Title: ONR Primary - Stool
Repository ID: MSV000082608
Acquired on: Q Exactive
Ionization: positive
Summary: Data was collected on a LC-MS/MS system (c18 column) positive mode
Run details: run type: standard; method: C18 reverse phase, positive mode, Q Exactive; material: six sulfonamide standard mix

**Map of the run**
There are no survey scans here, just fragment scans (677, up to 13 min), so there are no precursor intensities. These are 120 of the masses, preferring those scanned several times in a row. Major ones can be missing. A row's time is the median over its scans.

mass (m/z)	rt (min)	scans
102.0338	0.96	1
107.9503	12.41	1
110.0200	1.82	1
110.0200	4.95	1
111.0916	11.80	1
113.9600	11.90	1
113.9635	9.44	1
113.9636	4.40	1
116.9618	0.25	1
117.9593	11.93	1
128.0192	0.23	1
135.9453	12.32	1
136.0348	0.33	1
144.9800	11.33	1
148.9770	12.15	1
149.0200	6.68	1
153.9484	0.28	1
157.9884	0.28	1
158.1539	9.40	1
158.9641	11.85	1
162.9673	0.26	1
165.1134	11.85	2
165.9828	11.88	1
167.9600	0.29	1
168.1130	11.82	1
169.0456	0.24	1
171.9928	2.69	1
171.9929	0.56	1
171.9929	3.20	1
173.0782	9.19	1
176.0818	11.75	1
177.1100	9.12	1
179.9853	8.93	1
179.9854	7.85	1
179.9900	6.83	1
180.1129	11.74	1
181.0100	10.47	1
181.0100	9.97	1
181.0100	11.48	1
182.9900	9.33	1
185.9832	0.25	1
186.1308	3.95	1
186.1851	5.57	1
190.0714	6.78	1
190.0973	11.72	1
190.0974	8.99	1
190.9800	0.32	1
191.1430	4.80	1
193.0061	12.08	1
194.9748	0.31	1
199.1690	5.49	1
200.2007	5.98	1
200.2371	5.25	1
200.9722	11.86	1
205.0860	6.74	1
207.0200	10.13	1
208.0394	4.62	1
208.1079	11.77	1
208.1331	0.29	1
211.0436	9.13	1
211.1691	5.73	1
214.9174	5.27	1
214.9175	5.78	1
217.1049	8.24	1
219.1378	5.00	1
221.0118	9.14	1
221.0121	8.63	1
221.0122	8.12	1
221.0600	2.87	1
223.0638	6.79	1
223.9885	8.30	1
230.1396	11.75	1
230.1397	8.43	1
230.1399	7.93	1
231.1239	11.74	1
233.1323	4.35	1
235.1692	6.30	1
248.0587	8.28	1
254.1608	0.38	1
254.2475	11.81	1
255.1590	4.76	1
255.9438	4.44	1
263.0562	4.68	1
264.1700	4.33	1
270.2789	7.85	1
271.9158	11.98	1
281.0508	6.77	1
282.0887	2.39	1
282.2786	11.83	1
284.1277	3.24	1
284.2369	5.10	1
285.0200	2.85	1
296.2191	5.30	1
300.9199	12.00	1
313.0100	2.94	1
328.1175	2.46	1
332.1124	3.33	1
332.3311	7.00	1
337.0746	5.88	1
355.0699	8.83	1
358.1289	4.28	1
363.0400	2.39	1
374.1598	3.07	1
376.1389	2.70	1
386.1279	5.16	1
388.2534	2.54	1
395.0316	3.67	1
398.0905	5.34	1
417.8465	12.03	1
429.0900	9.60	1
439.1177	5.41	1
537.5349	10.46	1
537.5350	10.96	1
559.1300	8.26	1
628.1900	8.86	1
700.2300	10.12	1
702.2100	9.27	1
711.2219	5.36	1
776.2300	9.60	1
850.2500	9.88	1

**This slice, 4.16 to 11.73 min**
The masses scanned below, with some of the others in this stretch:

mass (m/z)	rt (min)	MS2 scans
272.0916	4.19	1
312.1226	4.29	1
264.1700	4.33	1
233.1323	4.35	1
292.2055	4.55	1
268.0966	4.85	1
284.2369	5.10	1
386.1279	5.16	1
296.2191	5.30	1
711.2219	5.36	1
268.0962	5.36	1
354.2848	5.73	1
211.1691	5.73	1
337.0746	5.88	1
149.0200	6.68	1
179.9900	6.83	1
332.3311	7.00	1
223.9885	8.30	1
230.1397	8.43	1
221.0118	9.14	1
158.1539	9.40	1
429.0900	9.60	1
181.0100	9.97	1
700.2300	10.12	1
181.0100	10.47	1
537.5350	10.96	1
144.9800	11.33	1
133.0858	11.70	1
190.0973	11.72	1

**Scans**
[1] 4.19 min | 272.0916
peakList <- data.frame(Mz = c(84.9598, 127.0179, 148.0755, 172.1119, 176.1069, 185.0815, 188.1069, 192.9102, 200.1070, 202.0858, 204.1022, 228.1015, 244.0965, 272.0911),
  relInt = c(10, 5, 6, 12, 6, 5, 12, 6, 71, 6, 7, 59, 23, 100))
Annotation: Ion formula probably C15H14NO4+.
Peak formulas, by exact mass: m/z 272.0911 C15H14NO4+ precursor; m/z 244.0965 C14H14NO3+ (CO lost); m/z 228.1015 C14H14NO2+ (CO2 lost); m/z 202.0858 C12H12NO2+ (C3H2O2 lost); m/z 200.1070 C13H14NO+ (C2O3 lost); m/z 188.1069 C12H14NO+ (C3O3 lost); m/z 172.1119 C12H14N+ (C3O4 lost); m/z 148.0755 C9H10NO+

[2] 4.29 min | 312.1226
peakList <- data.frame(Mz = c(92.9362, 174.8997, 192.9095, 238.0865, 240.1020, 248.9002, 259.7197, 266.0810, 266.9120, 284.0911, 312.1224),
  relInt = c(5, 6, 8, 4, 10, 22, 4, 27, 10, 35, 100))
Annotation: The ion is C18H18NO4+.
Peak formulas, by exact mass: m/z 312.1224 C18H18NO4+ precursor; m/z 284.0911 C16H14NO4+ (C2H4 lost); m/z 266.0810 C16H12NO3+ (C2H6O lost); m/z 240.1020 C15H14NO2+ (C3H4O2 lost); m/z 238.0865 C15H12NO2+ (C3H6O2 lost)
Ranked candidates for C18H17NO4 [M+H]+: 0.05 CCOC(=O)c1cc2c(=O)c3cc(CC)ccc3oc2nc1C; 0.04 diethyl 9H-carbazole-3,6-dicarboxylate, CCOC(=O)c1ccc2[nH]c3ccc(C(=O)OCC)cc3c2c1; 0.04 CCOC(=O)c1c2c(n(CC)c1C)C(=O)c1ccccc1C2=O; 0.87 none of these

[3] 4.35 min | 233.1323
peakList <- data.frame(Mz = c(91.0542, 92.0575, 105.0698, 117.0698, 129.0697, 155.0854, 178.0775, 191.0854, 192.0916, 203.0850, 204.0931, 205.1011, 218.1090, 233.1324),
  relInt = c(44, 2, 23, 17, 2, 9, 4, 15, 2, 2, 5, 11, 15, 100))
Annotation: The ion is C18H17+.
Peak formulas, by exact mass: m/z 233.1324 C18H17+ precursor; m/z 218.1090 C17H14+•; m/z 205.1011 C16H13+ (C2H4 lost); m/z 204.0931 C16H12+•; m/z 203.0850 C16H11+ (C2H6 lost); m/z 191.0854 C15H11+ (C3H6 lost); m/z 155.0854 C12H11+ (C6H6 lost); m/z 129.0697 C10H9+; m/z 117.0698 C9H9+; m/z 105.0698 C8H9+; m/z 91.0542 C7H7+

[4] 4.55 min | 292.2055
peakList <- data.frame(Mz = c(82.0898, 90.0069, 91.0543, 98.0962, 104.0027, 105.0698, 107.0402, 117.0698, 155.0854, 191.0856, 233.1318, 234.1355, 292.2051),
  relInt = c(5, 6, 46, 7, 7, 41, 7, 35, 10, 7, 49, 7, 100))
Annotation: C21H26N+; most likely C21H25N as [M+H]+. No structure assigned. Class: Dibenzocycloheptenes.
Peak formulas, by exact mass: m/z 292.2051 C21H26N+ precursor; m/z 233.1318 C18H17+ (C3H9N lost); m/z 191.0856 C15H11+; m/z 155.0854 C12H11+; m/z 117.0698 C9H9+; m/z 105.0698 C8H9+; m/z 98.0962 C6H12N+; m/z 91.0543 C7H7+
Ranked candidates: 0.44 CCN(C)CCC=C1c2ccccc2CCc2ccccc21 as [M+H]+; 0.17 CC(C)NCCC=C1c2ccccc2CCc2ccccc21 as [M+H]+; 0.06 C[N+](C)(C)CCC=C1c2ccccc2CCc2ccccc21 as [M]+; 0.33 none of these

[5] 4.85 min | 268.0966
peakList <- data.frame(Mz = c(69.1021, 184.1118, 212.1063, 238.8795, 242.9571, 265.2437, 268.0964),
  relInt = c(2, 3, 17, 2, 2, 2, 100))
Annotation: The ion is C16H14NO3+.
Peak formulas, by exact mass: m/z 268.0964 C16H14NO3+ precursor; m/z 212.1063 C14H14NO+ (C2O2 lost); m/z 184.1118 C13H14N+ (C3O3 lost)

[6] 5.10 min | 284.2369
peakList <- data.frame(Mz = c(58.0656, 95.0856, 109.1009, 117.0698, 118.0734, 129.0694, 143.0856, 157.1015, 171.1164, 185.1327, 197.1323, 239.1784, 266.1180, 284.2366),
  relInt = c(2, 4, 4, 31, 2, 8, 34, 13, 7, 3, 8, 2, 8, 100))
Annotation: The ion is C20H30N+.
Peak formulas, by exact mass: m/z 284.2366 C20H30N+ precursor; m/z 239.1784 C18H23+ (C2H7N lost); m/z 197.1323 C15H17+ (C5H13N lost); m/z 185.1327 C14H17+ (C6H13N lost); m/z 171.1164 C13H15+; m/z 157.1015 C12H13+; m/z 143.0856 C11H11+; m/z 129.0694 C10H9+; m/z 117.0698 C9H9+; m/z 109.1009 C8H13+; m/z 95.0856 C7H11+; m/z 58.0656 C3H8N+

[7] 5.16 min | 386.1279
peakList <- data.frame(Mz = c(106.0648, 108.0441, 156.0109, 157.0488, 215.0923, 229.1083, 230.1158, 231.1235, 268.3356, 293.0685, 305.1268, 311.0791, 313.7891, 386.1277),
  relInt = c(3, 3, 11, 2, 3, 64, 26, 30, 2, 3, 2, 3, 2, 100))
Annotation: Level 3: related to the [M+H]+ ion of Sulfapyrazole, Cc1cc(NS(=O)(=O)c2ccc(N)cc2)n(-c2ccccc2)n1, with +C2H3NO (+57.0215 Da). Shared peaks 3, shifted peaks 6. So [M+H]+ of C18H19N5O3S. The link is tentative.
Peak formulas, by exact mass: m/z 386.1277 C18H20N5O3S+ precursor; m/z 293.0685 C12H13N4O3S+ (C6H7N lost); m/z 231.1235 C12H15N4O+; m/z 230.1158 C12H14N4O+•; m/z 229.1083 C12H13N4O+; m/z 215.0923 C11H11N4O+; m/z 156.0109 C6H6NO2S+; m/z 108.0441 C6H6NO+; m/z 106.0648 C7H8N+

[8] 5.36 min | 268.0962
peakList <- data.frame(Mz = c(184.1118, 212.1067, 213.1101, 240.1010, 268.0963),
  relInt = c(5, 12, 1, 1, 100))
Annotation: The ion is C16H14NO3+. Class: Coumarins and derivatives.
Peak formulas, by exact mass: m/z 268.0963 C16H14NO3+ precursor; m/z 240.1010 C15H14NO2+ (CO lost); m/z 212.1067 C14H14NO+ (C2O2 lost); m/z 184.1118 C13H14N+ (C3O3 lost)

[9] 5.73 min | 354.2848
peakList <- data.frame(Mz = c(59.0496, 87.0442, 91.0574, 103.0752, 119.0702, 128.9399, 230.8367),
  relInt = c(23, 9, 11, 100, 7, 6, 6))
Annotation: C17H40NO6+; most likely C17H36O6 as [M+NH4]+. No structure assigned. Class: Organooxygen compounds.
Peak formulas, by exact mass: m/z 119.0702 C5H11O3+; m/z 103.0752 C5H11O2+; m/z 87.0442 C4H7O2+; m/z 59.0496 C3H7O+
Ranked candidates for C17H36O6 [M+NH4]+: 0.42 CCCCOCCOCCOCOCCOCCOCCCC; 0.58 none of these

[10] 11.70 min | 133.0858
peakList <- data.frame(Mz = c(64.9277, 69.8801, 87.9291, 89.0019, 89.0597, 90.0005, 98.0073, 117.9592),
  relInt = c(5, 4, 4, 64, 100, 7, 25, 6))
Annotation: C6H13O3+; most likely C6H12O3 as [M+H]+. No structure assigned.
Peak formulas, by exact mass: m/z 89.0597 C4H9O2+ (C2H4O lost)
Ranked candidates for C6H12O3 [M+H]+: 0.48 Paraldehyde, CC1OC(C)OC(C)O1; 0.13 9-Crown-3, C1COCCOCCO1; 0.08 2-(2-ethenoxyethoxy)ethanol, C=COCCOCCO; 0.31 none of these

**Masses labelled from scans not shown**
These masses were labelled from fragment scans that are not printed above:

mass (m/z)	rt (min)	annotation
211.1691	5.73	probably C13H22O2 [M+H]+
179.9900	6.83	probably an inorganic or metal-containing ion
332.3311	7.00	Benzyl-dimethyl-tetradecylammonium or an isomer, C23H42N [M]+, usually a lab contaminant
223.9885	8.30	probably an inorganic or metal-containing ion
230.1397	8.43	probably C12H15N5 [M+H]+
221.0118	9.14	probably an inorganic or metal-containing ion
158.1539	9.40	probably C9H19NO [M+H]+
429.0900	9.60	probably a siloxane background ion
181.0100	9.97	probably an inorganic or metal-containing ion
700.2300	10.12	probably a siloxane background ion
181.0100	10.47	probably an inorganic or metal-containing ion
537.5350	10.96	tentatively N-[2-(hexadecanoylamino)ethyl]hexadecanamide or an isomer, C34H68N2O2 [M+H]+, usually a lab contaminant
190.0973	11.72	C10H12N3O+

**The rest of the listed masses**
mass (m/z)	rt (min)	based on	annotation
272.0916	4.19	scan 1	tentatively C15H14NO4+
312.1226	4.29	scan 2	C18H18NO4+
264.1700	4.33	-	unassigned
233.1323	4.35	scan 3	C18H17+
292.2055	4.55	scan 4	probably C21H25N [M+H]+
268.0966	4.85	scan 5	C16H14NO3+
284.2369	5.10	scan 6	C20H30N+
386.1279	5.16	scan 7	probably C18H19N5O3S [M+H]+
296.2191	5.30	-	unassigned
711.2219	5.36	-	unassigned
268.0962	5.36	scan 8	C16H14NO3+
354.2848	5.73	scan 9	probably C17H36O6 [M+NH4]+
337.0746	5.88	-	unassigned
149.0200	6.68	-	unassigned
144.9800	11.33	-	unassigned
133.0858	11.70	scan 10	probably C6H12O3 [M+H]+